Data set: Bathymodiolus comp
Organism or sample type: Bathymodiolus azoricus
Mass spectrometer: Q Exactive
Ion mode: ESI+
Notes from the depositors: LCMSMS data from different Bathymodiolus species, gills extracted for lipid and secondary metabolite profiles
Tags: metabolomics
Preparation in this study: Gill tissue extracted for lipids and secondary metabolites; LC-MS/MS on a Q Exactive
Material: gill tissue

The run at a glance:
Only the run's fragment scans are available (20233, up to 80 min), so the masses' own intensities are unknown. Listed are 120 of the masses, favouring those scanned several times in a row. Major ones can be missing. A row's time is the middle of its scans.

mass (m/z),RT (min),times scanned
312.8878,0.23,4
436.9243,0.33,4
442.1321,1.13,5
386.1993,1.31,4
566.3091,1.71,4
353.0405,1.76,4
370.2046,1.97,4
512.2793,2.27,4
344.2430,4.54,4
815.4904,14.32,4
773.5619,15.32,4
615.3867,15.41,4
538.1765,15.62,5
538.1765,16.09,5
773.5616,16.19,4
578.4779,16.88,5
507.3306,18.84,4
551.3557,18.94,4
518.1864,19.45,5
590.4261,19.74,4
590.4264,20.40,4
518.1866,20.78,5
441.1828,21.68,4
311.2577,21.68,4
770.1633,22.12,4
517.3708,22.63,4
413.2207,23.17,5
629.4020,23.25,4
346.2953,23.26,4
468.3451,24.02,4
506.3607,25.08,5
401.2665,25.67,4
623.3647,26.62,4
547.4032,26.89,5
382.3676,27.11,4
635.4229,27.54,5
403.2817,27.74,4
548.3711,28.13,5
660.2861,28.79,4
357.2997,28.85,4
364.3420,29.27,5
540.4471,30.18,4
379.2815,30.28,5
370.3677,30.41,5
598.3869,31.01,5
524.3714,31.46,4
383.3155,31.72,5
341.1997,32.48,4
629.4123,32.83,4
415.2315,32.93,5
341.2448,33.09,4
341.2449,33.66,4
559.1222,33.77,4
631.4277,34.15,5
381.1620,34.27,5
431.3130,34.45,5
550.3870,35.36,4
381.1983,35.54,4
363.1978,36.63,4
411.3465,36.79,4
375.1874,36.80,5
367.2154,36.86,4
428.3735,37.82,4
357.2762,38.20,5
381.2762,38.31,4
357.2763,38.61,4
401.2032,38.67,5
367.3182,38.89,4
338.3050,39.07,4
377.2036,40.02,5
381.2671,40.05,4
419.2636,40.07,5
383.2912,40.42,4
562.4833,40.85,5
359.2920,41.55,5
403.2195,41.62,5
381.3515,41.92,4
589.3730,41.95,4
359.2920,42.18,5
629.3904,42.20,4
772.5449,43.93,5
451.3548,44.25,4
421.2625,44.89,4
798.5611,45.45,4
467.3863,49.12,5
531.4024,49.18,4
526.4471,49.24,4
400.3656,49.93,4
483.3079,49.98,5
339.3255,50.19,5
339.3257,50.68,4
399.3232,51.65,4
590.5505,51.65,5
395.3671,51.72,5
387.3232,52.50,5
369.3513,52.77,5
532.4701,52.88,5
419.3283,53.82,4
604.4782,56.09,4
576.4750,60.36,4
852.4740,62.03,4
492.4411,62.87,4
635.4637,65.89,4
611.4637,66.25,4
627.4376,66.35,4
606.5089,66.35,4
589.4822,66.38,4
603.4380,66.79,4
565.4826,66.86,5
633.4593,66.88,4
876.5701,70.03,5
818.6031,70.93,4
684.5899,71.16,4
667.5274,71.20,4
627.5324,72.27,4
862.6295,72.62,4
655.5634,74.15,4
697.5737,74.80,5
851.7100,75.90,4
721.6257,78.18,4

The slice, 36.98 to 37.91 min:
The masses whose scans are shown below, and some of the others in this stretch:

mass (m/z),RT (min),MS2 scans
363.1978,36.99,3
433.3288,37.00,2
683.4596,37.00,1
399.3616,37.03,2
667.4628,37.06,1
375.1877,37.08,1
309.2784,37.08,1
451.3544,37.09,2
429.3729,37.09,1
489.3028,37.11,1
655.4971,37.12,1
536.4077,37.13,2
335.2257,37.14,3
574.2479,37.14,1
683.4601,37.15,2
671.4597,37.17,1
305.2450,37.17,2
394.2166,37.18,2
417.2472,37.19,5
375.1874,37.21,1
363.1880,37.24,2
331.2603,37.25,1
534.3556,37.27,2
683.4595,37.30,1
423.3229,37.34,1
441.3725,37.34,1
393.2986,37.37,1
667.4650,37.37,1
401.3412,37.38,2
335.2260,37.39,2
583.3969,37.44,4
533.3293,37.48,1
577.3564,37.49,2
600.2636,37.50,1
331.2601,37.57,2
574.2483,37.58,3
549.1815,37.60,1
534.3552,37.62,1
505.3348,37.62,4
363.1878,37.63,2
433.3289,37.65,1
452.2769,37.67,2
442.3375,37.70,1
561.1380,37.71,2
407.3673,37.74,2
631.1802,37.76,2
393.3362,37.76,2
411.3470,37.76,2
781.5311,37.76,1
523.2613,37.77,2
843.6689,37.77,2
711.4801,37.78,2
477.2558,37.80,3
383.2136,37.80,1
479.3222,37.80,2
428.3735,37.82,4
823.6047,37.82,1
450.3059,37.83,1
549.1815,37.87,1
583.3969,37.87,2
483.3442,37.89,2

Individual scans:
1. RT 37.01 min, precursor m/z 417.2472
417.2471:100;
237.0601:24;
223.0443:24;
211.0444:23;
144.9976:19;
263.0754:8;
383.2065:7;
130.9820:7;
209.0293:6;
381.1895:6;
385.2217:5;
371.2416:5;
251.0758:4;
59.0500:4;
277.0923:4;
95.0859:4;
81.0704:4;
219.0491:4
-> Mass differences fit CH4O to 385.2217. Small ions: 95.0859 C7H11+, 81.0704 C6H9+.

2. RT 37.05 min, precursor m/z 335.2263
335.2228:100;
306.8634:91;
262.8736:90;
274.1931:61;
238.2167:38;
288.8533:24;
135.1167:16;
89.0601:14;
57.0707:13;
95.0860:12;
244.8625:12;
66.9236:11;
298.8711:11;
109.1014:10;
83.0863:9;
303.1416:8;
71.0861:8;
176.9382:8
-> Small ions: 135.1167 C10H15+, 109.1014 C8H13+, 95.0860 C7H11+, 89.0601 C4H9O2+, 83.0863 C6H11+, 71.0861 C5H11+.

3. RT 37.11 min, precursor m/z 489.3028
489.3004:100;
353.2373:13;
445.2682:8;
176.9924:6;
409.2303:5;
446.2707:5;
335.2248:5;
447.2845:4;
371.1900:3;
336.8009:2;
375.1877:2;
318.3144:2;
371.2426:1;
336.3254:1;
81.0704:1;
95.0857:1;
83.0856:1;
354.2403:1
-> Small ions: 95.0857 C7H11+, 83.0856 C6H11+, 81.0704 C6H9+.

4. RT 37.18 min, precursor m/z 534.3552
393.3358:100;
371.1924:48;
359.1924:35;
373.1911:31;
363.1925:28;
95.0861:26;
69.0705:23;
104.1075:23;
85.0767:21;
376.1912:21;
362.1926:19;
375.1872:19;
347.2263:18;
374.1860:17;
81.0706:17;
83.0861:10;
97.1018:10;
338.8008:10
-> LPE 22:2, C27H52NO7P, [M+H]+; lysophosphatidylethanolamine by its class-specific fragments. The chain is known only by its carbons and double bonds.
Peak assignments:
m/z 374.1860 C18H31O6P+•
m/z 97.1018 C7H13+
m/z 95.0861 C7H11+
m/z 83.0861 C6H11+
m/z 81.0706 C6H9+
m/z 69.0705 C5H9+

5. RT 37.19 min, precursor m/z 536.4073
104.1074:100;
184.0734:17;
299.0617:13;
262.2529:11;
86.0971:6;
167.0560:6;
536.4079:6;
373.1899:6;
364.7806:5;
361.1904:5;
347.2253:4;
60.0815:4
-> Likely the lipid LPC O-20:1 (C28H58NO6P, [M+H]+).
Peak assignments:
m/z 536.4079 C28H59NO6P+ precursor
m/z 262.2529 C18H32N+
m/z 184.0734 C5H15NO4P+
m/z 104.1074 C5H14NO+
m/z 86.0971 C5H12N+
m/z 60.0815 C3H10N+

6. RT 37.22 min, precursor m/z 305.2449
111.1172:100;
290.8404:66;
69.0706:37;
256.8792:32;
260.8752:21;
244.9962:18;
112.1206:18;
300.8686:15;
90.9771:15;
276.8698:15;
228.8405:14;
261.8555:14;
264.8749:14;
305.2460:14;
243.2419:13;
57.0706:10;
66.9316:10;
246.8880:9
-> Small ions: 111.1172 C8H15+, 69.0706 C5H9+, 57.0706 C4H9+.

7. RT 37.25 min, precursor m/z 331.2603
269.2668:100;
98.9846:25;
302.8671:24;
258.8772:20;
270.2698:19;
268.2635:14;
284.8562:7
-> Best ion formula, uncertain: C20H36NaO2+. This ion alone may not settle the call. Much of the strong signal is not assigned to this ion.

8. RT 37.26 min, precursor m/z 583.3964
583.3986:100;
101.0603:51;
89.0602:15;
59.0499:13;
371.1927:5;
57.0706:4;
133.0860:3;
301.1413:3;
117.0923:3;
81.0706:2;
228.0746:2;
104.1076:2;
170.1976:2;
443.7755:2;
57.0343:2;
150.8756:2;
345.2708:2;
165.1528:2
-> Small ions: 133.0860 C6H13O3+, 101.0603 C5H9O2+, 89.0602 C4H9O2+, 57.0706 C4H9+.

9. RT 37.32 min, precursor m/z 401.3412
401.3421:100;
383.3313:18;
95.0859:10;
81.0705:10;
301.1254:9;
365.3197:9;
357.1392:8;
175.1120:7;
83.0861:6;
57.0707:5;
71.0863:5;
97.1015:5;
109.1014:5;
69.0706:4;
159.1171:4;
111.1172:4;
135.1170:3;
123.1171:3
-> Ion formula C27H45O2+; adduct and structure open.
Peak assignments:
m/z 401.3421 C27H45O2+ precursor
m/z 383.3313 C27H43O+ loss of H2O
m/z 175.1120 C12H15O+
m/z 159.1171 C12H15+
m/z 135.1170 C10H15+
m/z 123.1171 C9H15+
m/z 111.1172 C8H15+
m/z 109.1014 C8H13+
m/z 97.1015 C7H13+
m/z 95.0859 C7H11+
m/z 83.0861 C6H11+
m/z 81.0705 C6H9+
m/z 71.0863 C5H11+
m/z 69.0706 C5H9+
m/z 57.0707 C4H9+

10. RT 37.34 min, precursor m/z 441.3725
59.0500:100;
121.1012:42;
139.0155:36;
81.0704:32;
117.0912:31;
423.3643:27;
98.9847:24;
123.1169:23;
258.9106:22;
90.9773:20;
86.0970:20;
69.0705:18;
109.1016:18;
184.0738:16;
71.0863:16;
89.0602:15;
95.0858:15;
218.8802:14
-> Mass differences fit H2O to 423.3643. Small ions: 123.1169 C9H15+, 121.1012 C9H13+, 117.0912 C6H13O2+, 109.1016 C8H13+, 95.0858 C7H11+, 89.0602 C4H9O2+, 86.0970 C5H12N+, 81.0704 C6H9+, 71.0863 C5H11+, 69.0705 C5H9+.

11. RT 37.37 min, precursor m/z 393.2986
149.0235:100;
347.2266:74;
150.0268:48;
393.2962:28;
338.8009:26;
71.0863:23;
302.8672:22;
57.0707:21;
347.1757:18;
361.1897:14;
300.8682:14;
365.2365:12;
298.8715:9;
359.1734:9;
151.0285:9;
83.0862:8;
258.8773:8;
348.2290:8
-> Small ions: 83.0862 C6H11+, 71.0863 C5H11+.

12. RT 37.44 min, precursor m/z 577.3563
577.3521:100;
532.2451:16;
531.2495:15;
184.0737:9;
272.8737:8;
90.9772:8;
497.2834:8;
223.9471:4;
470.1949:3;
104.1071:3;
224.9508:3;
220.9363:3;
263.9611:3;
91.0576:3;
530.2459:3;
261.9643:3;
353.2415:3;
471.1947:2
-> Small ions: 104.1071 C5H14NO+.

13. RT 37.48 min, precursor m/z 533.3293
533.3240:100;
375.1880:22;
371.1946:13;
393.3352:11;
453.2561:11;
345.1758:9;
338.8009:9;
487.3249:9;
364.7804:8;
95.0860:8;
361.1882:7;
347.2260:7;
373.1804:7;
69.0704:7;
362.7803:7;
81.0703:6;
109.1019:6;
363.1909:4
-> Mass differences fit CH2O2 to 487.3249. Small ions: 109.1019 C8H13+, 95.0860 C7H11+, 81.0703 C6H9+, 69.0704 C5H9+.

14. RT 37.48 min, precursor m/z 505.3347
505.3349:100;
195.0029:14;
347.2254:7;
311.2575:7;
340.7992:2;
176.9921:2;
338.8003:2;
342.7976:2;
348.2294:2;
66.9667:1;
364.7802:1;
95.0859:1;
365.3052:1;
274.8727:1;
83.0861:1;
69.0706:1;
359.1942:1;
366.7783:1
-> Best ion formula, uncertain: C24H50NaO9+. This ion alone may not settle the call.

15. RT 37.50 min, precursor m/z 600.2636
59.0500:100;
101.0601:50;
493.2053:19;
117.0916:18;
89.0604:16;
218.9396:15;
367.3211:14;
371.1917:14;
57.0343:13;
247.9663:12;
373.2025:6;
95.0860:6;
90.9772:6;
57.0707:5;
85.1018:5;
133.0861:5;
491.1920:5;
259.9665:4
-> Small ions: 117.0916 C6H13O2+, 101.0601 C5H9O2+, 95.0860 C7H11+, 89.0604 C4H9O2+.

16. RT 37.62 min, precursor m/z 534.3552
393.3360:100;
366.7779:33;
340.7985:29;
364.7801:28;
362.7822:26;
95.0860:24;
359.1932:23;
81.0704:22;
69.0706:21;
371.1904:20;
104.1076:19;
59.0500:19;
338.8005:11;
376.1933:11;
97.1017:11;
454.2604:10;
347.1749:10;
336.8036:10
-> Ion formula C27H53NO7P+; adduct and structure open. Class: Glycerophospholipids.
Peak assignments:
m/z 393.3360 C25H45O3+ loss of C2H8NO4P
m/z 104.1076 C5H14NO+
m/z 97.1017 C7H13+
m/z 95.0860 C7H11+
m/z 81.0704 C6H9+
m/z 69.0706 C5H9+
m/z 59.0500 C3H7O+

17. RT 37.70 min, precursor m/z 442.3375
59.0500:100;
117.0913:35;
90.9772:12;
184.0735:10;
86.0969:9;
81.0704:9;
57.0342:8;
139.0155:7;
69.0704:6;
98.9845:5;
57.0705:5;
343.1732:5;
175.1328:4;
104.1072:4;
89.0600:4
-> [M+NH4]+ of C21H44O8: PPG (7), CC(O)COC(C)COC(C)COC(C)COC(C)COC(C)COC(C)CO, or an isomer much like it. Class: Organooxygen compounds.
Peak assignments:
m/z 175.1328 C9H19O3+
m/z 117.0913 C6H13O2+
m/z 89.0600 C4H9O2+
m/z 81.0704 C6H9+
m/z 69.0704 C5H9+
m/z 59.0500 C3H7O+
m/z 57.0705 C4H9+
m/z 57.0342 C3H5O+
Candidates for C21H44O8 [M+NH4]+, with the chance of each:
0.33 PPG (7), CC(O)COC(C)COC(C)COC(C)COC(C)COC(C)COC(C)CO
0.06 CC(O)COCC(C)OCC(C)OCC(C)OCC(C)OCC(C)OCC(C)O
0.61 something else

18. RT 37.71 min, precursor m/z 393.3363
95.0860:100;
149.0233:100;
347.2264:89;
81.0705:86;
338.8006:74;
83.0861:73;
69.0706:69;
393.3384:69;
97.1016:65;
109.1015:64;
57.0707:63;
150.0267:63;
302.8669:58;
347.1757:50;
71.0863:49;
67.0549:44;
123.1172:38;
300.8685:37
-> Ion formula C25H45O3+; adduct and structure open. This ion alone may not settle the call.
Peak assignments:
m/z 393.3384 C25H45O3+ precursor
m/z 123.1172 C9H15+
m/z 109.1015 C8H13+
m/z 97.1016 C7H13+
m/z 95.0860 C7H11+
m/z 83.0861 C6H11+
m/z 81.0705 C6H9+
m/z 71.0863 C5H11+
m/z 69.0706 C5H9+
m/z 67.0549 C5H7+
m/z 57.0707 C4H9+

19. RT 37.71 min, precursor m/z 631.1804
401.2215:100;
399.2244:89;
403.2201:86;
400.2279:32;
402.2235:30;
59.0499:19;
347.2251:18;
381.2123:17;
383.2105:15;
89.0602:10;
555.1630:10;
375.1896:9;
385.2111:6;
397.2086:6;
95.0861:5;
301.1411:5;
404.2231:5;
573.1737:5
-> Small ions: 95.0861 C7H11+, 89.0602 C4H9O2+.

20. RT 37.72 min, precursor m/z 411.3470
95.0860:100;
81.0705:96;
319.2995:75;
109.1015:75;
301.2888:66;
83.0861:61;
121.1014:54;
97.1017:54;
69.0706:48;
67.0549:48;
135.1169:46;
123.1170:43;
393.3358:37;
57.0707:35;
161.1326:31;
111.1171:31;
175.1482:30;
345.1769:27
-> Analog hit: MG 18:1 | [M+H]+ | delta +54.0470 | +C4H6. So [M+H]+ of C25H46O4. The formula is firmer than the structure.
Peak assignments:
m/z 319.2995 C22H39O+ loss of C3H8O3
m/z 301.2888 C22H37+
m/z 175.1482 C13H19+
m/z 161.1326 C12H17+
m/z 135.1169 C10H15+
m/z 123.1170 C9H15+
m/z 121.1014 C9H13+
m/z 111.1171 C8H15+
m/z 109.1015 C8H13+
m/z 97.1017 C7H13+
m/z 95.0860 C7H11+
m/z 83.0861 C6H11+
m/z 81.0705 C6H9+
m/z 69.0706 C5H9+
m/z 67.0549 C5H7+
m/z 57.0707 C4H9+

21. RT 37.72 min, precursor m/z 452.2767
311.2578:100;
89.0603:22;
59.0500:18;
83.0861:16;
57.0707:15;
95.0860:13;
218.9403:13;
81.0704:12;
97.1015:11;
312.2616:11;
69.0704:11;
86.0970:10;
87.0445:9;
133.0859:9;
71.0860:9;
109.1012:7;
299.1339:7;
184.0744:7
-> Ion formula C21H43NO7P+; adduct and structure open. Class: Glycerophospholipids.
Peak assignments:
m/z 311.2578 C19H35O3+ loss of C2H8NO4P
m/z 184.0744 C5H15NO4P+
m/z 133.0859 C6H13O3+
m/z 109.1012 C8H13+
m/z 97.1015 C7H13+
m/z 95.0860 C7H11+
m/z 89.0603 C4H9O2+
m/z 87.0445 C4H7O2+
m/z 86.0970 C5H12N+
m/z 83.0861 C6H11+
m/z 81.0704 C6H9+
m/z 71.0860 C5H11+
m/z 69.0704 C5H9+
m/z 59.0500 C3H7O+
m/z 57.0707 C4H9+

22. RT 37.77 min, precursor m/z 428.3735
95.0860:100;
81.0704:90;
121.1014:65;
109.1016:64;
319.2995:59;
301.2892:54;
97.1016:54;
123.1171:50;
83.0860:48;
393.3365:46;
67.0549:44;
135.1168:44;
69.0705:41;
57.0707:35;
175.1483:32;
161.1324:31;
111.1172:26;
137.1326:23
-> Elutes with scan 20, and together they fit one molecule, C25H46O4, as [M+H]+ there and [M+NH4]+ here. So this ion is probably C25H50NO4+.
Peak assignments:
m/z 393.3365 C25H45O3+ loss of H2O + NH3
m/z 319.2995 C22H39O+
m/z 301.2892 C22H37+
m/z 175.1483 C13H19+
m/z 161.1324 C12H17+
m/z 137.1326 C10H17+
m/z 135.1168 C10H15+
m/z 123.1171 C9H15+
m/z 121.1014 C9H13+
m/z 111.1172 C8H15+
m/z 109.1016 C8H13+
m/z 97.1016 C7H13+
m/z 95.0860 C7H11+
m/z 83.0860 C6H11+
m/z 81.0704 C6H9+
m/z 69.0705 C5H9+
m/z 67.0549 C5H7+
m/z 57.0707 C4H9+

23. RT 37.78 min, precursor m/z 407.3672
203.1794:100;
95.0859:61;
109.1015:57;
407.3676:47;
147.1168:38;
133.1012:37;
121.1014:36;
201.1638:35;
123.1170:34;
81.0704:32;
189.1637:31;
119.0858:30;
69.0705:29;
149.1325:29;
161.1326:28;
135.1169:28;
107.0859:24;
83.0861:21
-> Ion formula C30H47+; adduct and structure open. This scan alone may not settle the call.
Peak assignments:
m/z 407.3676 C30H47+ precursor
m/z 203.1794 C15H23+
m/z 201.1638 C15H21+
m/z 189.1637 C14H21+
m/z 161.1326 C12H17+
m/z 149.1325 C11H17+
m/z 147.1168 C11H15+
m/z 135.1169 C10H15+
m/z 133.1012 C10H13+
m/z 123.1170 C9H15+
m/z 121.1014 C9H13+
m/z 119.0858 C9H11+
m/z 109.1015 C8H13+
m/z 107.0859 C8H11+
m/z 95.0859 C7H11+
m/z 83.0861 C6H11+
m/z 81.0704 C6H9+
m/z 69.0705 C5H9+

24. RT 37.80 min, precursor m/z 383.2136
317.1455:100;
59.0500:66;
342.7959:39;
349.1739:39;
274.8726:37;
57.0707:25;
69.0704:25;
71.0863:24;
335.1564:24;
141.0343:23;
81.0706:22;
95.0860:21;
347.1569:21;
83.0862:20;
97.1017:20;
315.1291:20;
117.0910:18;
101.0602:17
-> Small ions: 117.0910 C6H13O2+, 101.0602 C5H9O2+, 97.1017 C7H13+, 95.0860 C7H11+, 83.0862 C6H11+, 81.0706 C6H9+, 71.0863 C5H11+, 69.0704 C5H9+.

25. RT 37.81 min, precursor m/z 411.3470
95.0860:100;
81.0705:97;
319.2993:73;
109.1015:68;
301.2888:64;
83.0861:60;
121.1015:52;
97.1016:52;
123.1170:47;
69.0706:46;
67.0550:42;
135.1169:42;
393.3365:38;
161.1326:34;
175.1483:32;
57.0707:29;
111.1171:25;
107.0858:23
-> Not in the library, but it fragments like MG 18:2 offset by +56.0626 = +C4H8. Likely C25H46O4, observed as [M+H]+. Probably C4H8 more (longer chain); the site is not known. Treat the relationship as a lead only.
Peak assignments:
m/z 393.3365 C25H45O3+ loss of H2O
m/z 319.2993 C22H39O+ loss of C3H8O3
m/z 301.2888 C22H37+
m/z 175.1483 C13H19+
m/z 161.1326 C12H17+
m/z 135.1169 C10H15+
m/z 123.1170 C9H15+
m/z 121.1015 C9H13+
m/z 111.1171 C8H15+
m/z 109.1015 C8H13+
m/z 107.0858 C8H11+
m/z 97.1016 C7H13+
m/z 95.0860 C7H11+
m/z 83.0861 C6H11+
m/z 81.0705 C6H9+

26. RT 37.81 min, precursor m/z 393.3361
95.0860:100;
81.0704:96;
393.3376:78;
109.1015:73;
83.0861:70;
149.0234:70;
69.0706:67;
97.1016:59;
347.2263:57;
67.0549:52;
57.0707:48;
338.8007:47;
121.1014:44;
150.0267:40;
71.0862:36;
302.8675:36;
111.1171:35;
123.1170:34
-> Appears at about the same time as scan 20, and together they fit one molecule, C25H46O4, as [M+H]+ there and [M+H-H2O]+ here. That would make the ion C25H45O3+.
Peak assignments:
m/z 393.3376 C25H45O3+ precursor
m/z 123.1170 C9H15+
m/z 121.1014 C9H13+
m/z 111.1171 C8H15+
m/z 109.1015 C8H13+
m/z 97.1016 C7H13+
m/z 95.0860 C7H11+
m/z 83.0861 C6H11+
m/z 81.0704 C6H9+
m/z 71.0862 C5H11+
m/z 69.0706 C5H9+
m/z 67.0549 C5H7+
m/z 57.0707 C4H9+

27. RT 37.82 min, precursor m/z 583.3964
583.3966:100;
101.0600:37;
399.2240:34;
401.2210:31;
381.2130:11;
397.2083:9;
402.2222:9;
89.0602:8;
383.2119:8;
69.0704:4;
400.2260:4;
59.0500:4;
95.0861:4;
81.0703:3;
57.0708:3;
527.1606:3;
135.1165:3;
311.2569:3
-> Small ions: 101.0600 C5H9O2+, 95.0861 C7H11+, 89.0602 C4H9O2+, 81.0703 C6H9+, 69.0704 C5H9+.

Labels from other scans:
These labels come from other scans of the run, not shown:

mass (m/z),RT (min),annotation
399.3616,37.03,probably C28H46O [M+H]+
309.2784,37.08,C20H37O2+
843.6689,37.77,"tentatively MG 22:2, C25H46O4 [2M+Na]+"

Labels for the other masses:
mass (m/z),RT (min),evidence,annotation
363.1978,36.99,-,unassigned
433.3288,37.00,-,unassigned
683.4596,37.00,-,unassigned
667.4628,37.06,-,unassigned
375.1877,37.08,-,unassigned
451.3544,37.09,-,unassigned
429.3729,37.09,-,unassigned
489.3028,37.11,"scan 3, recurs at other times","unassigned (perhaps background, or a peak's tail)"
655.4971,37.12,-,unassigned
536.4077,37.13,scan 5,"likely LPC O-20:1, C28H58NO6P [M+H]+"
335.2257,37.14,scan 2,unassigned
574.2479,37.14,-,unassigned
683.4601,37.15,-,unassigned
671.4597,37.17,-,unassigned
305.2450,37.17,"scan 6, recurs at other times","unassigned (perhaps background, or a peak's tail)"
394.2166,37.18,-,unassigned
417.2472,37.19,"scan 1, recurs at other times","unassigned (perhaps background, or a peak's tail)"
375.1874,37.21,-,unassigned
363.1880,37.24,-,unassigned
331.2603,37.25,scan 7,tentatively C20H36NaO2+ (the spectrum may be mixed)
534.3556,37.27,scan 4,"LPE 22:2, C27H52NO7P [M+H]+"
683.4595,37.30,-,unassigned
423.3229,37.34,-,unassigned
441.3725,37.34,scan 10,unassigned
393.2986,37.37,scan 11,unassigned
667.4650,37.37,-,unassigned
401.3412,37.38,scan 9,C27H45O2+
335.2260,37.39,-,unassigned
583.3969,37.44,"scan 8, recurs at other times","unassigned (perhaps background, or a peak's tail)"
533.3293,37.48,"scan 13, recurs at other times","unassigned (perhaps background, or a peak's tail)"
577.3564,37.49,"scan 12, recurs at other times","unassigned (perhaps background, or a peak's tail)"
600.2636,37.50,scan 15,unassigned
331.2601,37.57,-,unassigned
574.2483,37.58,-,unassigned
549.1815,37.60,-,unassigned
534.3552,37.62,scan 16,C27H53NO7P+
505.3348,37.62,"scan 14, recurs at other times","tentatively C24H50NaO9+ (perhaps background, or a peak's tail)"
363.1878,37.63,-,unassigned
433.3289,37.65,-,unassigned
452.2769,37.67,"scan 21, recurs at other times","C21H43NO7P+ (perhaps background, or a peak's tail)"
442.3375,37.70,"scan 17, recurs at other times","PPG (7) or an isomer, C21H44O8 [M+NH4]+, usually a lab contaminant (perhaps background, or a peak's tail)"
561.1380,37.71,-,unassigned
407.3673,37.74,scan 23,probably C30H47+
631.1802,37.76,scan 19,unassigned
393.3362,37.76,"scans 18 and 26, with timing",probably [M+H-H2O]+ of the molecule that gives 843.6689 (tentatively MG 22:2)
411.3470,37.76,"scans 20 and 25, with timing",probably [M+H]+ of the molecule that gives 843.6689 (tentatively MG 22:2)
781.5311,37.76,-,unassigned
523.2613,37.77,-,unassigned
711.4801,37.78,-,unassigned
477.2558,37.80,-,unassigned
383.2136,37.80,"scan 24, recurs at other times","unassigned (perhaps background, or a peak's tail)"
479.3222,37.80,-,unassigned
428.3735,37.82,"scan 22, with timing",probably [M+NH4]+ of the molecule that gives 843.6689 (tentatively MG 22:2)
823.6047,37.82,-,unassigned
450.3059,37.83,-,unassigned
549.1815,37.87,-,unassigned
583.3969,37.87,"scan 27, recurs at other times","unassigned (perhaps background, or a peak's tail)"
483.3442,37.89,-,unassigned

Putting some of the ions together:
- At 37.77 min, 4 masses probably come from one molecule, tentatively MG 22:2 (C25H46O4): 843.6689 [2M+Na]+, 411.3470 [M+H]+, 428.3735 [M+NH4]+ and 393.3362 [M+H-H2O]+.